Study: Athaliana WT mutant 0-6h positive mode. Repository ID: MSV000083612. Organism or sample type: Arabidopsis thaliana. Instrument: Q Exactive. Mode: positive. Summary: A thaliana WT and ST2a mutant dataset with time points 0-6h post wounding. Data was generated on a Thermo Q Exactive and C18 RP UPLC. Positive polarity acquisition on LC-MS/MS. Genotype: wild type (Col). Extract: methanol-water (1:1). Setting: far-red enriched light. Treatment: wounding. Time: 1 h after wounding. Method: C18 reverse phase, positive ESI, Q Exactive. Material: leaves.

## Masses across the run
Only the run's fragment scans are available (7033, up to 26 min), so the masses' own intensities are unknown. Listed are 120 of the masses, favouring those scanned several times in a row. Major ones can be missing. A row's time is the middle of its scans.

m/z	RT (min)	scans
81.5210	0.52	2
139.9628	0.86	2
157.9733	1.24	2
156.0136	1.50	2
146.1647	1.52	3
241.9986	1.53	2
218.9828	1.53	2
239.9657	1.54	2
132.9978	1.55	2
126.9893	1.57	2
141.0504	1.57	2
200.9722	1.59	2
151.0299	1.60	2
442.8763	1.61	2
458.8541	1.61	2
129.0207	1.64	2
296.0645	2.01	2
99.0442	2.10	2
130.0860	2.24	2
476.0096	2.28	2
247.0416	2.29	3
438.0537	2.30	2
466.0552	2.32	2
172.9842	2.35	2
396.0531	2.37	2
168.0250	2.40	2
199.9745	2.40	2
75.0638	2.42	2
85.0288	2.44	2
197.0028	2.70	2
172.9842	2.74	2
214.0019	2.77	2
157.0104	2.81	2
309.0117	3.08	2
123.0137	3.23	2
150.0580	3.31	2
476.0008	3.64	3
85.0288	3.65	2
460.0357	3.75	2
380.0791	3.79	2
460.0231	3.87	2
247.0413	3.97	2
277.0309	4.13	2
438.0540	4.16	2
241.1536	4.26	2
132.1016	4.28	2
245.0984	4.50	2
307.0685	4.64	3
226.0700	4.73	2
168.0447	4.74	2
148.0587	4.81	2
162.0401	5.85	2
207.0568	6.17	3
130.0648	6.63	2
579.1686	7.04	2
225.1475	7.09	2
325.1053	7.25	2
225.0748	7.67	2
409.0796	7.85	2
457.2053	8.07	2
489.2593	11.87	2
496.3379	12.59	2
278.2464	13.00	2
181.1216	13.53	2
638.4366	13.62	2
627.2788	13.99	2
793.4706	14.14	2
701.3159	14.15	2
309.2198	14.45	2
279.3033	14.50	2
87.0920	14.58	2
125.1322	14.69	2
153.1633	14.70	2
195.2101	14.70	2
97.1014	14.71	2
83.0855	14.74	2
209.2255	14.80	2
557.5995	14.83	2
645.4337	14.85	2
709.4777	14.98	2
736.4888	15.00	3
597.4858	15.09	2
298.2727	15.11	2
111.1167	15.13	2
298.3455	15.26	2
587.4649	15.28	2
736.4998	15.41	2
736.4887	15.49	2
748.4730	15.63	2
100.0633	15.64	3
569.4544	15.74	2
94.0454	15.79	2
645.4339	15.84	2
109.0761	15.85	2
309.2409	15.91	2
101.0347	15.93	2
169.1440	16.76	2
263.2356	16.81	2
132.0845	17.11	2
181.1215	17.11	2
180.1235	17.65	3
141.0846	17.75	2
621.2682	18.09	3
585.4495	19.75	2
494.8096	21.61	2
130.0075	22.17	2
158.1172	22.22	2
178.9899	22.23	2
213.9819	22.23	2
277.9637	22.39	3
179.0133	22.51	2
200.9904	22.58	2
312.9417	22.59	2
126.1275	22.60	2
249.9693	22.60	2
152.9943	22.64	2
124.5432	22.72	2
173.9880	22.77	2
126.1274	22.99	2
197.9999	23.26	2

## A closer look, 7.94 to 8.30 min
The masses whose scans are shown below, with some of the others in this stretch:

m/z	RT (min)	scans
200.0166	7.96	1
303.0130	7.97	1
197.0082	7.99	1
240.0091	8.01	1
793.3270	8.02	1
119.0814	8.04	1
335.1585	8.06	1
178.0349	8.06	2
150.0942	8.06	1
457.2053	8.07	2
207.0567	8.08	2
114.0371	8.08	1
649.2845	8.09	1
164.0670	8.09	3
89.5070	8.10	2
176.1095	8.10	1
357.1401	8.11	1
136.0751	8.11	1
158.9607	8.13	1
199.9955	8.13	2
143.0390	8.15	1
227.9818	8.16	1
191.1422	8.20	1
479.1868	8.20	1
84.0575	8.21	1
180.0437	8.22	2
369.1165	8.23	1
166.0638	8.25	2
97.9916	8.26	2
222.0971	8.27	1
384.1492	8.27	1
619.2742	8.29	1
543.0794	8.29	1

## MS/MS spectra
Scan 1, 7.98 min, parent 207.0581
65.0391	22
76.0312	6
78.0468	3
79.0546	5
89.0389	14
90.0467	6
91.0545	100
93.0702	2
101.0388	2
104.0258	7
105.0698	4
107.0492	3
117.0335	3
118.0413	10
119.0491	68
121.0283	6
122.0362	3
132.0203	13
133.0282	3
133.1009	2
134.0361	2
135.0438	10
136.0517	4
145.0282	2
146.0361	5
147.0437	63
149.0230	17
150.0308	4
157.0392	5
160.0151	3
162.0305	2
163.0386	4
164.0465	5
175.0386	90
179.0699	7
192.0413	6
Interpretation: Likely formula C10H10N2OS ([M+H]+, ion C10H11N2OS+). A better scan would help confirm this.
Peak assignments:
- 157.0392 = C9H5N2O+
- 119.0491 = C8H7O+ loss of C2H4N2S
- 105.0698 = C8H9+
- 91.0545 = C7H7+
- 89.0389 = C7H5+
- 79.0546 = C6H7+
- 65.0391 = C5H5+
Structure candidates for C10H10N2OS [M+H]+, most likely first:
- N-hydroxy-2-(1H-indol-3-yl)ethanethioamide, ON=C(S)Cc1c[nH]c2ccccc12: 0.36
- other: 0.64

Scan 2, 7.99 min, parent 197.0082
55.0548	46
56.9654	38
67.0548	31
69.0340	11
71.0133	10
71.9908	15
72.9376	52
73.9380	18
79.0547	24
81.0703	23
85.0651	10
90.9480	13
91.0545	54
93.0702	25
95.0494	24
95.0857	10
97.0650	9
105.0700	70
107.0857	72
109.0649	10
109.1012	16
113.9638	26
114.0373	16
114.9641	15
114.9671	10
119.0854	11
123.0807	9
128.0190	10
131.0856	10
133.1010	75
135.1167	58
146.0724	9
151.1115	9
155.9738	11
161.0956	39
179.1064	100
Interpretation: Low-mass fragments fit 71.0133 C3H3O2+. Formula: undetermined. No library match.

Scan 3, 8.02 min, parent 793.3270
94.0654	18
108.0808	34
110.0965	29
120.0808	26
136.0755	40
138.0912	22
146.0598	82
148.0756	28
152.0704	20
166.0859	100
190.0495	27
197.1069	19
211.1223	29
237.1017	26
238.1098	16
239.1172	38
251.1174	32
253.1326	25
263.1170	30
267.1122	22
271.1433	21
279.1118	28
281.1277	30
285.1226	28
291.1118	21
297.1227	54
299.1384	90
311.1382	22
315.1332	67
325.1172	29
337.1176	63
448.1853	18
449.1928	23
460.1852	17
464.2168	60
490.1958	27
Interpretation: Tentatively Bn-NCC-2, C=CC1=C(C)C(Cc2[nH]c(C3c4[nH]c(Cc5[nH]c(C=O)c(C)c5CCOC5OC(CO)C(O)C(O)C5O)c(C)c4C(=O)C3C(=O)O)c(CCC(=O)O)c2C)NC1=O or a related isomer (C40H48N4O13, [M+H]+).
Peak assignments:
- 490.1958 = C24H30N2O9+•
- 460.1852 = C23H28N2O8+•
- 449.1928 = C22H29N2O8+
- 448.1853 = C22H28N2O8+•
- 337.1176 = C19H17N2O4+
- 325.1172 = C15H19NO7+•
- 315.1332 = C17H19N2O4+
- 311.1382 = C18H19N2O3+
- 299.1384 = C17H19N2O3+
- 297.1227 = C17H17N2O3+
- 291.1118 = C15H17NO5+•
- 285.1226 = C16H17N2O3+
- 267.1122 = C16H15N2O2+
- 251.1174 = C16H15N2O+
- 238.1098 = C15H14N2O+•
- 237.1017 = C15H13N2O+
- 197.1069 = C13H13N2+
- 190.0495 = C10H8NO3+
- 166.0859 = C9H12NO2+
- 152.0704 = C8H10NO2+
- 148.0756 = C9H10NO+
- 146.0598 = C9H8NO+
- 138.0912 = C8H12NO+
- 136.0755 = C8H10NO+
- 120.0808 = C8H10N+
- 110.0965 = C7H12N+
- 108.0808 = C7H10N+
- 94.0654 = C6H8N+
Structure candidates for C40H48N4O13 [M+H]+, most likely first:
- Bn-NCC-2, C=CC1=C(C)C(Cc2[nH]c(C3c4[nH]c(Cc5[nH]c(C=O)c(C)c5CCOC5OC(CO)C(O)C(O)C5O)c(C)c4C(=O)C3C(=O)O)c(CCC(=O)O)c2C)NC1=O: 0.16
- other: 0.84

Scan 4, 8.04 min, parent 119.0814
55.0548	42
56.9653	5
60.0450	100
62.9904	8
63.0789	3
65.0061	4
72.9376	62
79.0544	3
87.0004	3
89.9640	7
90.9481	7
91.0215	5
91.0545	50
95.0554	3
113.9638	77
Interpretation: Best ion formula, uncertain: C4H11N2O2+.

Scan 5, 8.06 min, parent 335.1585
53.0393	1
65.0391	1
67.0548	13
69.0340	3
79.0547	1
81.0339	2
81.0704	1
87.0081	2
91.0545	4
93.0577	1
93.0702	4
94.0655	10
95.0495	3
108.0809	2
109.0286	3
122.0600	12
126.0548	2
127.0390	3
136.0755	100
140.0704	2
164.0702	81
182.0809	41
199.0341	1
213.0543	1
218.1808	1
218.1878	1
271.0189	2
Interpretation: Candidate ion formulas, none certain: C17H23N2O5+ 0.51. The first would be C17H22N2O5 as [M+H]+. Under C17H23N2O5+: peaks explained: 182.0809 C9H12NO3+, 164.0702 C9H10NO2+, 136.0755 C8H10NO+, 122.0600 C7H8NO+, 94.0655 C6H8N+, 91.0545 C7H7+, 67.0548 C5H7+. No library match.

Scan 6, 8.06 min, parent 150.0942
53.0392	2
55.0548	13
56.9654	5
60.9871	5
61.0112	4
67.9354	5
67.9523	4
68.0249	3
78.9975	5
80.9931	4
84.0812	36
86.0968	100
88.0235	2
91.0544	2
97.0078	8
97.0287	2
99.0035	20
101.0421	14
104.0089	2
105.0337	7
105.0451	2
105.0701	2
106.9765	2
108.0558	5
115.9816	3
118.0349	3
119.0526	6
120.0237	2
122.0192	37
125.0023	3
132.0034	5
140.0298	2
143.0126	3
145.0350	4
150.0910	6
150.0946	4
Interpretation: Best ion formula, uncertain: C6H16NOS+. This spectrum alone may not be enough to confirm it.
Peak assignments:
- 150.0946 = precursor
- 119.0526 = C5H11OS+ loss of CH5N
- 101.0421 = C5H9S+
- 86.0968 = C5H12N+ loss of CH4OS
- 84.0812 = C5H10N+
- 55.0548 = C4H7+

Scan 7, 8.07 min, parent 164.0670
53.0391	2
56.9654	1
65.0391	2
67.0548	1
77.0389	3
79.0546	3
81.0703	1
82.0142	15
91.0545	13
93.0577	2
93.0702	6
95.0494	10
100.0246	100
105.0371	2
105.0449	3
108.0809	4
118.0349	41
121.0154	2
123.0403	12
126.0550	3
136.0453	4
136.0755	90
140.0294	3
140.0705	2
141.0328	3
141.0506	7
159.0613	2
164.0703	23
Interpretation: Low-mass fragments fit 95.0494 C6H7O+, 93.0702 C7H9+, 91.0545 C7H7+. Formula: undetermined. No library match.

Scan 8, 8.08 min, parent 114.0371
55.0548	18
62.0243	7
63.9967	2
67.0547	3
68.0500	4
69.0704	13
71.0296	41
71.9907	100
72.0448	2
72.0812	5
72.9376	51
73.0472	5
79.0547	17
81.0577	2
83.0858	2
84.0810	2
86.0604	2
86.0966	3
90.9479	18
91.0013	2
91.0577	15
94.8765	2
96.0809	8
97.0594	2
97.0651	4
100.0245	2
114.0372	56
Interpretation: Ion formula C5H8NS+; adduct and structure open. A better scan would help confirm this.

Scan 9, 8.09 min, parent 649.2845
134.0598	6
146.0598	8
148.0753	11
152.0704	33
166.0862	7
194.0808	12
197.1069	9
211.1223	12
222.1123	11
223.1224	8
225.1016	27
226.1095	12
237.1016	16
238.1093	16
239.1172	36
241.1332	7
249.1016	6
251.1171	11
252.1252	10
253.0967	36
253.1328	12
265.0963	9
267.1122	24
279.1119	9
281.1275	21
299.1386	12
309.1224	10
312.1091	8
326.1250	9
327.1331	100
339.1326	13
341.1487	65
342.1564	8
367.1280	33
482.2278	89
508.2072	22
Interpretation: Best ion formula, uncertain: C34H41N4O9+.
Peak assignments:
- 508.2072 = C27H30N3O7+
- 482.2278 = C26H32N3O6+
- 367.1280 = C20H19N2O5+
- 342.1564 = C16H24NO7+
- 341.1487 = C16H23NO7+•
- 339.1326 = C16H21NO7+•
- 327.1331 = C15H21NO7+•
- 326.1250 = C15H20NO7+
- 312.1091 = C14H18NO7+
- 299.1386 = C17H19N2O3+
- 267.1122 = C16H15N2O2+
- 253.0967 = C15H13N2O2+
- 252.1252 = C16H16N2O+•
- 241.1332 = C15H17N2O+
- 226.1095 = C14H14N2O+•
- 225.1016 = C14H13N2O+
- 223.1224 = C15H15N2+
- 222.1123 = C12H16NO3+
- 197.1069 = C13H13N2+
- 194.0808 = C10H12NO3+
- 166.0862 = C9H12NO2+
- 152.0704 = C8H10NO2+
- 148.0753 = C9H10NO+
- 146.0598 = C9H8NO+
- 134.0598 = C8H8NO+

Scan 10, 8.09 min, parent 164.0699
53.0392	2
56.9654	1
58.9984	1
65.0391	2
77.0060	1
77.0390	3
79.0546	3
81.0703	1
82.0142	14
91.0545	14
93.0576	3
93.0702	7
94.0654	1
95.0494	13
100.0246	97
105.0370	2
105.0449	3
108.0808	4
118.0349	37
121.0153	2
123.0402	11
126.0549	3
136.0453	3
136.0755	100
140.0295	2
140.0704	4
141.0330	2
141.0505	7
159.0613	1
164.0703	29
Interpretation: Ion formula C9H10NO2+; adduct and structure open. Some main peaks are unassigned, so the spectrum may be mixed.

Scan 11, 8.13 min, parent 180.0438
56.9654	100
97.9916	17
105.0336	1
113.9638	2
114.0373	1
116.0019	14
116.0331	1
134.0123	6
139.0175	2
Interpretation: Likely calcium adduct ion: CaC6H10N3O+.

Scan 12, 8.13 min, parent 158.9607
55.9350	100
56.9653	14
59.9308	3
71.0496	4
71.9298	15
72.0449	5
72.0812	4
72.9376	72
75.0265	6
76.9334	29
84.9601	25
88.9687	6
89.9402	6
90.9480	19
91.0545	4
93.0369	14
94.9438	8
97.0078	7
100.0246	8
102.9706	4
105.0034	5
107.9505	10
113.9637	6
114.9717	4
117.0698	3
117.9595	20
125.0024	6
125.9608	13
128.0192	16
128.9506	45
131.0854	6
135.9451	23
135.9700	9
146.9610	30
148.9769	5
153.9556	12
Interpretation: Reads as inorganic or metal-containing ion.

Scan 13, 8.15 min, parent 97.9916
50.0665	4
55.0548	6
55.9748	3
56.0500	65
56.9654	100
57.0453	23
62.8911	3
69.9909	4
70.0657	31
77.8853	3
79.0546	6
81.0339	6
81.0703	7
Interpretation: Formula: undetermined. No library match.

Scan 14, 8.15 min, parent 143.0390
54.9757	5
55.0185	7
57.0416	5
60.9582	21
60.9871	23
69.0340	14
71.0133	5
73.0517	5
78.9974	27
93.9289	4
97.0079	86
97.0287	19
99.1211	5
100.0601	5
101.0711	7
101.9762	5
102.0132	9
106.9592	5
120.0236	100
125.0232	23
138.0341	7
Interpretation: Low-mass fragments fit 69.0340 C4H5O+. Formula: undetermined. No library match.

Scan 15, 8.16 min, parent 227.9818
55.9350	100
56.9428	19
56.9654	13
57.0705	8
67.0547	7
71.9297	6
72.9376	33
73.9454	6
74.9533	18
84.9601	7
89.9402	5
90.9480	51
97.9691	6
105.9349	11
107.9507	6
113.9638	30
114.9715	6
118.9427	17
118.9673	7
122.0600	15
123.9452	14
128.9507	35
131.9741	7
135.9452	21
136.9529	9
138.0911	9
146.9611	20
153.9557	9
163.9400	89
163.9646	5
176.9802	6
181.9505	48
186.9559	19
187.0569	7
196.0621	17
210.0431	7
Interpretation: Reads as inorganic or metal-containing ion.

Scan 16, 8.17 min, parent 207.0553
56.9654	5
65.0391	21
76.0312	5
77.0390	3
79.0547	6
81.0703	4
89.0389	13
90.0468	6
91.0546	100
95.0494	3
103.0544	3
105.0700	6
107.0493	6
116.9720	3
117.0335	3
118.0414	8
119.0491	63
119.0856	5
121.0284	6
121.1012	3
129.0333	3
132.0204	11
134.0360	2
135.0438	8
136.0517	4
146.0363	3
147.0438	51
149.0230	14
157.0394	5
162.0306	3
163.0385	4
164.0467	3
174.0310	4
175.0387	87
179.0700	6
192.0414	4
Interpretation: Low-mass fragments fit 119.0856 C9H11+, 107.0493 C7H7O+, 105.0700 C8H9+, 91.0546 C7H7+, 89.0389 C7H5+, 65.0391 C5H5+. Commonly read as 91.0546 (benzyl or tropylium), though other structures fit. Formula: undetermined. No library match.

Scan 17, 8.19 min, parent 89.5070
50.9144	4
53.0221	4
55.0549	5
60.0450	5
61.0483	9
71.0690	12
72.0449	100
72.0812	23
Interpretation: Formula: undetermined. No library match.

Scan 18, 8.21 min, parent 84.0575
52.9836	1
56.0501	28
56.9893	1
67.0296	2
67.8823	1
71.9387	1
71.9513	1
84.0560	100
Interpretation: Ion formula C3H6N3+; adduct and structure open.

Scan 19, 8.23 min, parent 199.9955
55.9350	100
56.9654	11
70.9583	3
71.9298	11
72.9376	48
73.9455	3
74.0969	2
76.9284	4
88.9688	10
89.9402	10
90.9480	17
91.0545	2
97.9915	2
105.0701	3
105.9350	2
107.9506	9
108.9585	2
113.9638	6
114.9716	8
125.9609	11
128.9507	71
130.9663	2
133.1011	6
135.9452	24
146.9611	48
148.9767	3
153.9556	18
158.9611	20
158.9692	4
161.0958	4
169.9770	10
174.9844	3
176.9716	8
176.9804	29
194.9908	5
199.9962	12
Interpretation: Reads as inorganic or metal-containing ion.

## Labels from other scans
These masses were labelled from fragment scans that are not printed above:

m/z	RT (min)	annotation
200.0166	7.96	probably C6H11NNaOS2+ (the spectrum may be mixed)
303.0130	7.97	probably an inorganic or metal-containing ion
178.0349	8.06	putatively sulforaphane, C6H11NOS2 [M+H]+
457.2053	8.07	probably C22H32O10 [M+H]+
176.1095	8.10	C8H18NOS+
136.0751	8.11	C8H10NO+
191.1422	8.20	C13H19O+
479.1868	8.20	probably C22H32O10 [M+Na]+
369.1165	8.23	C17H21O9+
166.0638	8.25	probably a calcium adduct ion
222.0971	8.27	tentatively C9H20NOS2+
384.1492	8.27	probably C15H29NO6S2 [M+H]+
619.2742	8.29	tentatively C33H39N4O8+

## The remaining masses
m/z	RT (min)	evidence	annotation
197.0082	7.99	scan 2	unknown
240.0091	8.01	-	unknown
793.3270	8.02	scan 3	tentatively Bn-NCC-2 or an isomer, C40H48N4O13 [M+H]+
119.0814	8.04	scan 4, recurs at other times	tentatively C4H11N2O2+ (perhaps background, or a peak's tail)
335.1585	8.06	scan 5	unknown
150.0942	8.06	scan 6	tentatively C6H16NOS+
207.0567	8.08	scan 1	probably C10H10N2OS [M+H]+
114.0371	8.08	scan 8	probably C5H8NS+
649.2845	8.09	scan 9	tentatively C34H41N4O9+
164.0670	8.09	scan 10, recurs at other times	probably C9H10NO2+ (the spectrum may be mixed) (perhaps background, or a peak's tail)
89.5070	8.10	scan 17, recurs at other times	unknown (perhaps background, or a peak's tail)
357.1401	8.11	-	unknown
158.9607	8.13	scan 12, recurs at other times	probably an inorganic or metal-containing ion (perhaps background, or a peak's tail)
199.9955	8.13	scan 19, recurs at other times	probably an inorganic or metal-containing ion (perhaps background, or a peak's tail)
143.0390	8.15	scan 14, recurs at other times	unknown (perhaps background, or a peak's tail)
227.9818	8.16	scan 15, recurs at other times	probably an inorganic or metal-containing ion (perhaps background, or a peak's tail)
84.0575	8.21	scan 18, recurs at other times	probably C3H6N3+ (perhaps background, or a peak's tail)
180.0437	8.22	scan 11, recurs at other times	probably a calcium adduct ion (perhaps background, or a peak's tail)
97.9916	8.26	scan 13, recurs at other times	unknown (perhaps background, or a peak's tail)
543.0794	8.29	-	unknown